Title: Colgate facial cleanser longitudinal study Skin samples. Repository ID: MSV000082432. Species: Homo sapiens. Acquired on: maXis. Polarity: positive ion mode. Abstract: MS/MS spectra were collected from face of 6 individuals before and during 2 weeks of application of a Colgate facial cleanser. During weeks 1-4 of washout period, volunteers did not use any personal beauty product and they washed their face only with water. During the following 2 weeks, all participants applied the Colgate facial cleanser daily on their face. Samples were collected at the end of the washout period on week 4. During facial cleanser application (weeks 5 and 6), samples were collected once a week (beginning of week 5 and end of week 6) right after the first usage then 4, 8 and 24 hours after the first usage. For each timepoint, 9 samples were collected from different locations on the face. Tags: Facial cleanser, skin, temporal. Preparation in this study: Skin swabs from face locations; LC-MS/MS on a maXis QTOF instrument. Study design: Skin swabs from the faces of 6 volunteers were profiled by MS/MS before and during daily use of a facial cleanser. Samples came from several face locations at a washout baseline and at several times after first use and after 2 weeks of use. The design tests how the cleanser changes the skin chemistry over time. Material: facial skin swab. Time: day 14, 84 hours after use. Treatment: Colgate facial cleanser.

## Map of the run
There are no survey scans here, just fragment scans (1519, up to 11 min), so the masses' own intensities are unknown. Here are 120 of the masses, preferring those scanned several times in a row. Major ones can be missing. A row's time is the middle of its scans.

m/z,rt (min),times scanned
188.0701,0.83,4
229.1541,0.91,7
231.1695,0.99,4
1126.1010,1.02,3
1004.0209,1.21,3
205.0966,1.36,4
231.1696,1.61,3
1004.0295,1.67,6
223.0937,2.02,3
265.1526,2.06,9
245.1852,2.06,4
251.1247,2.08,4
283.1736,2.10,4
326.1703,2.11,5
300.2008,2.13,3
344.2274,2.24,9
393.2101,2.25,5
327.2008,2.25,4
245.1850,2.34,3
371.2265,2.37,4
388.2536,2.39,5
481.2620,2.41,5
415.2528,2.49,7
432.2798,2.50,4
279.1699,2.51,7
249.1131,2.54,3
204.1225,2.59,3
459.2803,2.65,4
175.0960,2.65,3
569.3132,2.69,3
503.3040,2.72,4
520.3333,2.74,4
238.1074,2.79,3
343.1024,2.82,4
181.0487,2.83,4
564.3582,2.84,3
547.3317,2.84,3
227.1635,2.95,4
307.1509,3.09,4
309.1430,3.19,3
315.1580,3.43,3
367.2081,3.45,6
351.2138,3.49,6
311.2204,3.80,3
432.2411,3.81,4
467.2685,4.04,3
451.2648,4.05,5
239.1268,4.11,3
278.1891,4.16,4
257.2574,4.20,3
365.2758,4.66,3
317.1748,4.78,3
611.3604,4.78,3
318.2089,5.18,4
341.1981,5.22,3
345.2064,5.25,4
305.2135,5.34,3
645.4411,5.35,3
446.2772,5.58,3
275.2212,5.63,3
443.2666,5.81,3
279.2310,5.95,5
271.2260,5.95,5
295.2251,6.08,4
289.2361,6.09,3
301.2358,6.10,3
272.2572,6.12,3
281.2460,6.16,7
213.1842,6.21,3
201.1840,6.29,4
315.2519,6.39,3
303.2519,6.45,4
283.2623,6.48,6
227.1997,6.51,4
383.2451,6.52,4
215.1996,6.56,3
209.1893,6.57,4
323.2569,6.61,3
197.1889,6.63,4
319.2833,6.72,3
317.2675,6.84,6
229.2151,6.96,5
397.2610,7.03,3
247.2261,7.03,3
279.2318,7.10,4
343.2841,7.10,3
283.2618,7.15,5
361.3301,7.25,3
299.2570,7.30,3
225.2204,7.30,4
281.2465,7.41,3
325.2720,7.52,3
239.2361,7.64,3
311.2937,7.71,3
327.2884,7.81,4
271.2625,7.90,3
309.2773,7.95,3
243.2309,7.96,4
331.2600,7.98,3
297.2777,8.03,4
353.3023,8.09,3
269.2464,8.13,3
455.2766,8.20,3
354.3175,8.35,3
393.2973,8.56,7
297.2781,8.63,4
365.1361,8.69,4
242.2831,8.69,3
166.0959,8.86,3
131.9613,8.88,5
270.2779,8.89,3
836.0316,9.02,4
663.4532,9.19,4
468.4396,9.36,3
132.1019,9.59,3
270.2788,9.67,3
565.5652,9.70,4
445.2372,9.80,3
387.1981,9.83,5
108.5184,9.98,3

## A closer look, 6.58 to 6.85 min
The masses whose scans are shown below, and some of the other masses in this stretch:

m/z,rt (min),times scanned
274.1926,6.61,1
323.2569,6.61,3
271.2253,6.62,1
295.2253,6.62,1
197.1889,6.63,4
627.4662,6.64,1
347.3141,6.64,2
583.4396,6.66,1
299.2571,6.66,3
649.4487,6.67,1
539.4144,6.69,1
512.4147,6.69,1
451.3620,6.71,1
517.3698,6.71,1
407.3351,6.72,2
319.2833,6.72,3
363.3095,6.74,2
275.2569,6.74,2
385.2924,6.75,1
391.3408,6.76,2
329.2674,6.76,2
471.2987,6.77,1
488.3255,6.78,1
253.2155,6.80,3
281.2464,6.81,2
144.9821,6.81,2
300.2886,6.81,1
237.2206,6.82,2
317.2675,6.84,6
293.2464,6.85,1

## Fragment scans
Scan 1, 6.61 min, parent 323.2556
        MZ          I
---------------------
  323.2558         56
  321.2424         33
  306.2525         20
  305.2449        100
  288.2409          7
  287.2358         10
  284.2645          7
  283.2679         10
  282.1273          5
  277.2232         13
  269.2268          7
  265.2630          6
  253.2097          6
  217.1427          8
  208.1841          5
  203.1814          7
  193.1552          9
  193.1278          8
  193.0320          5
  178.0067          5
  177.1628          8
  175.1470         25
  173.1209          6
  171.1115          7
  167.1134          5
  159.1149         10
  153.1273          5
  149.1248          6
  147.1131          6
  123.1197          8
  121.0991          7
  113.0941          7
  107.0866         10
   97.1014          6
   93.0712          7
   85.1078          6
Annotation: Best ion formula, uncertain: C20H35O3+.
Peak formulas, by exact mass: m/z 97.1014 C7H13+ | m/z 107.0866 C8H11+ | m/z 153.1273 C10H17O+ | m/z 175.1470 C13H19+ | m/z 177.1628 C13H21+ | m/z 269.2268 C20H29+ loss of 3 H2O | m/z 287.2358 C20H31O+ loss of 2 H2O | m/z 305.2449 C20H33O2+ loss of H2O | m/z 323.2558 C20H35O3+ (precursor)

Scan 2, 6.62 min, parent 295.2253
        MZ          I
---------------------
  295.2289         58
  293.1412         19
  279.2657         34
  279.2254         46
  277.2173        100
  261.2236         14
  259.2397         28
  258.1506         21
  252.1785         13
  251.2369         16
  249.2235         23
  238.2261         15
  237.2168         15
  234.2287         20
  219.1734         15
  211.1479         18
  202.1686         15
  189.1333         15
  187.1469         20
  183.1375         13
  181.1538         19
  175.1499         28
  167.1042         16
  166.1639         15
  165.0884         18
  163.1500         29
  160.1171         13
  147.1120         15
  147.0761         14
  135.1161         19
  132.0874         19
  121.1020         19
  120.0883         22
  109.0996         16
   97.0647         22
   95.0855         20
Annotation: Mass differences fit CO2 to 251.2369. Fragments with one fitting formula: 121.1020 C9H13+, 95.0855 C7H11+. Formula: undetermined. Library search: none.

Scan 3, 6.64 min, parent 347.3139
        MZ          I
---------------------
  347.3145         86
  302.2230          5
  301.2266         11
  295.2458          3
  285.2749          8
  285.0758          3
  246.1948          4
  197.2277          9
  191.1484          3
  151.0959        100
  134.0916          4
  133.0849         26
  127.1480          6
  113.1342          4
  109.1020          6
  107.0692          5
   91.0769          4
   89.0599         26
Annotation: Tentatively 2-[2-(2-tetradecoxyethoxy)ethoxy]ethanol, CCCCCCCCCCCCCCOCCOCCOCCO or a related isomer (C20H42O4, [M+H]+).
Peak formulas, by exact mass: m/z 107.0692 C4H11O3+ | m/z 109.1020 C8H13+ | m/z 127.1480 C9H19+ | m/z 151.0959 C6H15O4+ | m/z 347.3145 C20H43O4+ (precursor)

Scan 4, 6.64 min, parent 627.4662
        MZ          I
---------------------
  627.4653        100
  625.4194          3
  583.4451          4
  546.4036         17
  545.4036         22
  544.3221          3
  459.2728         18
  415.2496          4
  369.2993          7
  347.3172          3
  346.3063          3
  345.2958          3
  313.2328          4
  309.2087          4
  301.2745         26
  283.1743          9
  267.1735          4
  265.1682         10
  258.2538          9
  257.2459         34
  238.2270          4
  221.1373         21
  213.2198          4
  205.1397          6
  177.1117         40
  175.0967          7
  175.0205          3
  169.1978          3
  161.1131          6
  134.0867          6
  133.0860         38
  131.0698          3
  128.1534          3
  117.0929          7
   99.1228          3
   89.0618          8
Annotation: C32H67O11+; most likely C32H66O11 as [M+H]+. No structure assigned. Likely class: Organooxygen compounds.
Peak formulas, by exact mass: m/z 131.0698 C6H11O3+ | m/z 133.0860 C6H13O3+ | m/z 175.0967 C8H15O4+ | m/z 177.1117 C8H17O4+ | m/z 213.2198 C14H29O+ | m/z 221.1373 C10H21O5+ | m/z 257.2459 C16H33O2+ | m/z 267.1735 C19H23O+ | m/z 283.1743 C12H27O7+ | m/z 301.2745 C18H37O3+ | m/z 347.3172 C20H43O4+ | m/z 415.2496 C18H39O10+ | m/z 545.4036 C30H57O8+ | m/z 583.4451 C30H63O10+ loss of C2H4O | m/z 627.4653 C32H67O11+ (precursor)
Chance of each structure for C32H66O11 [M+H]+: CCCCCCCCCCCCOCCOCCOCCOCCOCCOCCOCCOCCOCCOCCO 0.46 | none of these 0.54

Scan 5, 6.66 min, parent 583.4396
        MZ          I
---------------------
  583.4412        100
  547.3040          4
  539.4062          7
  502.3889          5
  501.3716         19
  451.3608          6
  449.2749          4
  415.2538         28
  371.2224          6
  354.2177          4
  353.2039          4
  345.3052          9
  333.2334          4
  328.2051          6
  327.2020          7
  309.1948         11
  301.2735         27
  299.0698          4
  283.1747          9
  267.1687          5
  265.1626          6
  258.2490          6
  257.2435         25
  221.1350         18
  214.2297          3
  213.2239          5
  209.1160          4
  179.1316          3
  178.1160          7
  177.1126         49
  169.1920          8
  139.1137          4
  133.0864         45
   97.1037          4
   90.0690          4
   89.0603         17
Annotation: Tentatively Polidocanol, CCCCCCCCCCCCOCCOCCOCCOCCOCCOCCOCCOCCOCCO or a related isomer (C30H62O10, [M+H]+). Likely class: Organooxygen compounds.
Peak formulas, by exact mass: m/z 89.0603 C4H9O2+ | m/z 133.0864 C6H13O3+ | m/z 177.1126 C8H17O4+ | m/z 209.1160 C12H17O3+ | m/z 265.1626 C12H25O6+ | m/z 283.1747 C12H27O7+ | m/z 301.2735 C18H37O3+ | m/z 327.2020 C14H31O8+ | m/z 415.2538 C18H39O10+ | m/z 451.3608 C24H51O7+ | m/z 583.4412 C30H63O10+ (precursor)

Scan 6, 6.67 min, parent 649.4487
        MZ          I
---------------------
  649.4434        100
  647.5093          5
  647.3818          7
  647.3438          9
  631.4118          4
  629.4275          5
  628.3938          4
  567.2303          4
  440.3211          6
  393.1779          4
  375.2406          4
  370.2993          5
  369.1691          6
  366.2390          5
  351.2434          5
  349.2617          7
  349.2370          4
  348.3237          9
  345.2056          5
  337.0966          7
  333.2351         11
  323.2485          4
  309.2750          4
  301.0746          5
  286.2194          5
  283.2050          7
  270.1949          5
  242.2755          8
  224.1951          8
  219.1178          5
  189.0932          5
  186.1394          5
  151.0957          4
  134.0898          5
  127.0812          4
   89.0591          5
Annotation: Elutes with scan 4, and together they fit one molecule, C32H66O11, as [M+H]+ there and [M+Na]+ here. So this ion is probably C32H66NaO11+.

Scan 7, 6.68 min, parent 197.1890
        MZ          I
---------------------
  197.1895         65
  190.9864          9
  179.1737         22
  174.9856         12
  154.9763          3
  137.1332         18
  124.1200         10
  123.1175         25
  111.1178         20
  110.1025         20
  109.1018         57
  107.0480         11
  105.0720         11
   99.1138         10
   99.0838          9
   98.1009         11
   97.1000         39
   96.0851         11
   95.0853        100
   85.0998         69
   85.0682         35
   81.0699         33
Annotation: Ion formula C13H25O+; adduct and structure open. This scan alone may not settle the call.
Peak formulas, by exact mass: m/z 81.0699 C6H9+ | m/z 85.0998 C6H13+ | m/z 95.0853 C7H11+ | m/z 97.1000 C7H13+ | m/z 109.1018 C8H13+ loss of C5H12O | m/z 111.1178 C8H15+ loss of C5H10O | m/z 123.1175 C9H15+ loss of C4H10O | m/z 137.1332 C10H17+ loss of C3H8O | m/z 197.1895 C13H25O+ (precursor)
Chance of each structure for C13H26O2 [M+H-H2O]+: Tridecanoic acid, CCCCCCCCCCCCC(=O)O 0.23 | none of these 0.77

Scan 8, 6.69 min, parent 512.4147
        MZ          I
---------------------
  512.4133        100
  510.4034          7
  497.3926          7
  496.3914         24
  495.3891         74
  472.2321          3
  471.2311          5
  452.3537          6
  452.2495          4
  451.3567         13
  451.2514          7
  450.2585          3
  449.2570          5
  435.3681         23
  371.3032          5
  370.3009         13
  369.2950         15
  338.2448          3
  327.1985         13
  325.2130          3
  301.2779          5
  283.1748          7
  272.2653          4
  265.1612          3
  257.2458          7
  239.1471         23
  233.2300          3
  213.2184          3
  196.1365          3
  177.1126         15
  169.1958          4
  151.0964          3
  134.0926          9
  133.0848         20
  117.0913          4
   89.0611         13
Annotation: Tentatively Dodecylheptaglycol, CCCCCCCCCCCCOCCOCCOCCOCCOCCOCCOCCO or a related isomer (C26H54O8, [M+NH4]+).
Peak formulas, by exact mass: m/z 117.0913 C6H13O2+ | m/z 133.0848 C6H13O3+ | m/z 151.0964 C6H15O4+ | m/z 169.1958 C12H25+ | m/z 177.1126 C8H17O4+ | m/z 239.1471 C10H23O6+ | m/z 257.2458 C16H33O2+ | m/z 283.1748 C12H27O7+ | m/z 327.1985 C14H31O8+ | m/z 435.3681 C24H51O6+ loss of C2H7NO2 | m/z 452.3537 C23H50NO7+ loss of C3H8O | m/z 495.3891 C26H55O8+ loss of NH3 | m/z 512.4133 C26H58NO8+ (precursor)

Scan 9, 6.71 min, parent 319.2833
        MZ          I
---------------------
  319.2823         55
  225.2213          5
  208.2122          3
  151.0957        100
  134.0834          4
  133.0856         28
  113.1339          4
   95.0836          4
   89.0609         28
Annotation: C18H39O4+; most likely C18H38O4 as [M+H]+. No structure assigned. This scan alone may not settle the call.
Peak formulas, by exact mass: m/z 151.0957 C6H15O4+ | m/z 225.2213 C15H29O+ | m/z 319.2823 C18H39O4+ (precursor)

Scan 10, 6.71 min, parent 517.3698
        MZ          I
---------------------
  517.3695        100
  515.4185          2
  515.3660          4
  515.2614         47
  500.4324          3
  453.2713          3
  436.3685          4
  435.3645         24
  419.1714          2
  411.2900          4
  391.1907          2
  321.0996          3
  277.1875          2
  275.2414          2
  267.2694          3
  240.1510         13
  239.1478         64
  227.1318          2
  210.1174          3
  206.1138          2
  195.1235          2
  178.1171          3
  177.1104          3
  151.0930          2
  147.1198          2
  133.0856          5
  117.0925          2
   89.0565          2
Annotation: Elutes with scan 8, and together they fit one molecule, C26H54O8, as [M+NH4]+ there and [M+Na]+ here. That would make the ion C26H54NaO8+.
Peak formulas, by exact mass: m/z 133.0856 C6H13O3+ | m/z 177.1104 C8H17O4+ | m/z 239.1478 C10H23O6+ | m/z 267.2694 C18H35O+ | m/z 435.3645 C24H51O6+ loss of C2H3NaO2 | m/z 517.3695 C26H54NaO8+ (precursor)

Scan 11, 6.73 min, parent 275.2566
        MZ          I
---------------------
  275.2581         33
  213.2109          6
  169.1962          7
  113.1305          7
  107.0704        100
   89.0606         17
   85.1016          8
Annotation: C16H35O3+; most likely C16H34O3 as [M+H]+. No structure assigned. This scan alone may not settle the call.
Peak formulas, by exact mass: m/z 85.1016 C6H13+ | m/z 107.0704 C4H11O3+ | m/z 275.2581 C16H35O3+ (precursor)
Chance of each structure for C16H34O3 [M+H]+: 2-(2-dodecoxyethoxy)ethanol, CCCCCCCCCCCCOCCOCCO 0.37 | none of these 0.63

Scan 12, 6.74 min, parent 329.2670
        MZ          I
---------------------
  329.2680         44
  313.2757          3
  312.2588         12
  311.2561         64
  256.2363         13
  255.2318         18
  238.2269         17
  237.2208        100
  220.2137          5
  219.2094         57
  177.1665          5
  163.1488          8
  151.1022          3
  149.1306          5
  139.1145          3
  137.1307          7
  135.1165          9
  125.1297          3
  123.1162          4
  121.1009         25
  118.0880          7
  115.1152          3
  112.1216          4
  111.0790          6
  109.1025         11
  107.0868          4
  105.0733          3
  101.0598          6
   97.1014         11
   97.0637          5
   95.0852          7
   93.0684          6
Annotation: Probably MG 16:1, C19H36O4, as [M+H]+.
Peak formulas, by exact mass: m/z 93.0684 C7H9+ | m/z 95.0852 C7H11+ | m/z 97.0637 C6H9O+ | m/z 97.1014 C7H13+ | m/z 101.0598 C5H9O2+ | m/z 111.0790 C7H11O+ | m/z 121.1009 C9H13+ | m/z 135.1165 C10H15+ | m/z 163.1488 C12H19+ | m/z 219.2094 C16H27+ | m/z 237.2208 C16H29O+ loss of C3H8O3 | m/z 255.2318 C16H31O2+ loss of C3H6O2 | m/z 311.2561 C19H35O3+ loss of H2O

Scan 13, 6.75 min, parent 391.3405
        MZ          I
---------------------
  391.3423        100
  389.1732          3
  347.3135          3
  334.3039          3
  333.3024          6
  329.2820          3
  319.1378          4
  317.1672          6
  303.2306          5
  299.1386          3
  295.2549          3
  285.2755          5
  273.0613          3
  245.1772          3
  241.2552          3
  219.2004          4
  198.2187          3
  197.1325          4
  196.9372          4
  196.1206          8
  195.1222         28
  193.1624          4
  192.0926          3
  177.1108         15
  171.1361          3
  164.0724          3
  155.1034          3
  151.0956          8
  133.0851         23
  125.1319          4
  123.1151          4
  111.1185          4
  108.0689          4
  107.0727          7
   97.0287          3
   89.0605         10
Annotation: C22H47O5+; most likely C22H46O5 as [M+H]+. No structure assigned.

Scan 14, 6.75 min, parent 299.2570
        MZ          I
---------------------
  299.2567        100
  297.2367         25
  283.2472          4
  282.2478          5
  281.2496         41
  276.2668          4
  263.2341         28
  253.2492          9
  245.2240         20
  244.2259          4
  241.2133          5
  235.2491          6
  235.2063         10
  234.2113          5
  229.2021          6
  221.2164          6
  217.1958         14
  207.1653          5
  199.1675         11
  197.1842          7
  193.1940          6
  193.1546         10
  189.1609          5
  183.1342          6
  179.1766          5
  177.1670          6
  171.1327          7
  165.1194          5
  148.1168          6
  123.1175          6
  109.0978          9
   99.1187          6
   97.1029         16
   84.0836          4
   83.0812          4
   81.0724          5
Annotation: Ion formula C18H35O3+; adduct and structure open.

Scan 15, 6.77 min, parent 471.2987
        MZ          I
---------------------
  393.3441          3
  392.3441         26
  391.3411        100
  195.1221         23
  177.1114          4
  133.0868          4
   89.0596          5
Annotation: Likely CCCCCCCCCCCCCCOCCOCCOCCOCCOS(=O)(=O)O or a close isomer (C22H46O8S, [M+H]+).
Peak formulas, by exact mass: m/z 89.0596 C4H9O2+ | m/z 177.1114 C8H17O4+ | m/z 195.1221 C8H19O5+ | m/z 391.3411 C22H47O5+ loss of SO3

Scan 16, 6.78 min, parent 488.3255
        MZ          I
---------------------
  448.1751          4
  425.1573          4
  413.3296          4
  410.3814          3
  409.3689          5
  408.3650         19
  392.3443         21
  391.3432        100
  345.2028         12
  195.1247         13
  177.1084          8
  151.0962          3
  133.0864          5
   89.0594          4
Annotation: Comes out with scan 15, and the two masses fit one molecule, C22H46O8S, as [M+H]+ there and [M+NH4]+ here. Tentatively CCCCCCCCCCCCCCOCCOCCOCCOCCOS(=O)(=O)O or a related isomer (C22H46O8S, [M+NH4]+). Likely class: Organic sulfuric acids and derivatives.
Peak formulas, by exact mass: m/z 133.0864 C6H13O3+ | m/z 391.3432 C22H47O5+ loss of H3NO3S

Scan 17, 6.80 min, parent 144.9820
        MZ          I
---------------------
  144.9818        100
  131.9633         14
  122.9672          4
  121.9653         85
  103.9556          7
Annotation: Reads as inorganic or metal-containing ion.

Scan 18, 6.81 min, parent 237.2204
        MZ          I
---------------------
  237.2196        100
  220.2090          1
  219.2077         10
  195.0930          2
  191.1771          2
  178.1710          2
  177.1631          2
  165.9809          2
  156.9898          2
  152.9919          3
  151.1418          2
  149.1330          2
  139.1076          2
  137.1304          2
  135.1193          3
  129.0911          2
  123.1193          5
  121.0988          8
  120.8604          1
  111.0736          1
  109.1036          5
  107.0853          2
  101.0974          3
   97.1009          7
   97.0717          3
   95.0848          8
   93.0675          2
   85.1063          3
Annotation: Ion formula C16H29O+; adduct and structure open.

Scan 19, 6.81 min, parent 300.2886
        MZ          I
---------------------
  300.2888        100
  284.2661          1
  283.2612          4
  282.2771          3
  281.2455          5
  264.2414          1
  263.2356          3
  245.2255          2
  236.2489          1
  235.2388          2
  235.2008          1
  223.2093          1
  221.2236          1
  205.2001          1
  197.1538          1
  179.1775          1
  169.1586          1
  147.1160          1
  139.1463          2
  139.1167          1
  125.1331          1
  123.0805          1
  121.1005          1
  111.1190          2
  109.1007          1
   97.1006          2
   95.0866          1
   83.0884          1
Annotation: C18H38NO2+; most likely C18H37NO2 as [M+H]+. No structure assigned.

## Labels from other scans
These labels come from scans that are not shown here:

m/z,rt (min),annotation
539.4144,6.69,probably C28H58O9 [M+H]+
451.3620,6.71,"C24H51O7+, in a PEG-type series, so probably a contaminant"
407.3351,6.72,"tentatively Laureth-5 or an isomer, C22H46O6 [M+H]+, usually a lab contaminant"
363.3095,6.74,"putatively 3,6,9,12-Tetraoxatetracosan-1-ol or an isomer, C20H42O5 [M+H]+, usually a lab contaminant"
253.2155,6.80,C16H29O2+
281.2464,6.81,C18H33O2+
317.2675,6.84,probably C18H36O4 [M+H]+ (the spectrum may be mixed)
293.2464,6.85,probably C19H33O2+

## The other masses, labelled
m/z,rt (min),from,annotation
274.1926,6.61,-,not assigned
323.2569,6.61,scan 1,tentatively C20H35O3+
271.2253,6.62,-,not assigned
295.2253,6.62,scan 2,not assigned
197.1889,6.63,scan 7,probably C13H25O+
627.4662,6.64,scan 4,probably C32H66O11 [M+H]+
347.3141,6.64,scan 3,"tentatively 2-[2-(2-tetradecoxyethoxy)ethoxy]ethanol or an isomer, C20H42O4 [M+H]+, usually a lab contaminant"
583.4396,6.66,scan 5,"tentatively Polidocanol or an isomer, C30H62O10 [M+H]+, usually a lab contaminant"
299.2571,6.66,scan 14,probably C18H35O3+
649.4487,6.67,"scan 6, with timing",probably [M+Na]+ of the molecule that gives 627.4662 (C32H66O11)
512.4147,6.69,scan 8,"tentatively Dodecylheptaglycol or an isomer, C26H54O8 [M+NH4]+, usually a lab contaminant"
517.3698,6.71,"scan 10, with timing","probably [M+Na]+ of the molecule that gives 512.4147 (tentatively Dodecylheptaglycol or an isomer), usually a lab contaminant"
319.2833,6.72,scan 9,"probably C18H38O4 [M+H]+, in a PEG-type series, so probably a contaminant"
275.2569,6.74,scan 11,"probably C16H34O3 [M+H]+, in a PEG-type series, so probably a contaminant"
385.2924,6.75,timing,"probably [M+Na]+ of the molecule that gives 363.3095 (putatively 3,6,9,12-Tetraoxatetracosan-1-ol or an isomer), usually a lab contaminant"
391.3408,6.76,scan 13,probably C22H46O5 [M+H]+
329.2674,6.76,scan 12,"likely MG 16:1, C19H36O4 [M+H]+"
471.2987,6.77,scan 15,"likely CCCCCCCCCCCCCCOCCOCCOCCOCCOS(=O)(=O)O or an isomer, C22H46O8S [M+H]+, usually a lab contaminant"
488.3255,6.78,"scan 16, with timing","probably [M+NH4]+ of the molecule that gives 471.2987 (likely CCCCCCCCCCCCCCOCCOCCOCCOCCOS(=O)(=O)O or an isomer), usually a lab contaminant"
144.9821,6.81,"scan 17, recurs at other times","probably an inorganic or metal-containing ion (perhaps background, or a peak's tail)"
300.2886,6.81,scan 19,probably C18H37NO2 [M+H]+
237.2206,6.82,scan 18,probably C16H29O+

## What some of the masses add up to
- At 6.64 min, 2 masses probably come from one molecule, C32H66O11: 627.4662 [M+H]+ and 649.4487 [M+Na]+.
- At 6.69 min, 2 masses probably come from one molecule, tentatively Dodecylheptaglycol or an isomer (C26H54O8), usually a lab contaminant: 512.4147 [M+NH4]+ and 517.3698 [M+Na]+.
- At 6.74 min, 2 masses probably come from one molecule, putatively 3,6,9,12-Tetraoxatetracosan-1-ol or an isomer (C20H42O5), usually a lab contaminant: 363.3095 [M+H]+ and 385.2924 [M+Na]+.
- At 6.77 min, 2 masses probably come from one molecule, likely CCCCCCCCCCCCCCOCCOCCOCCOCCOS(=O)(=O)O or an isomer (C22H46O8S), usually a lab contaminant: 471.2987 [M+H]+ and 488.3255 [M+NH4]+.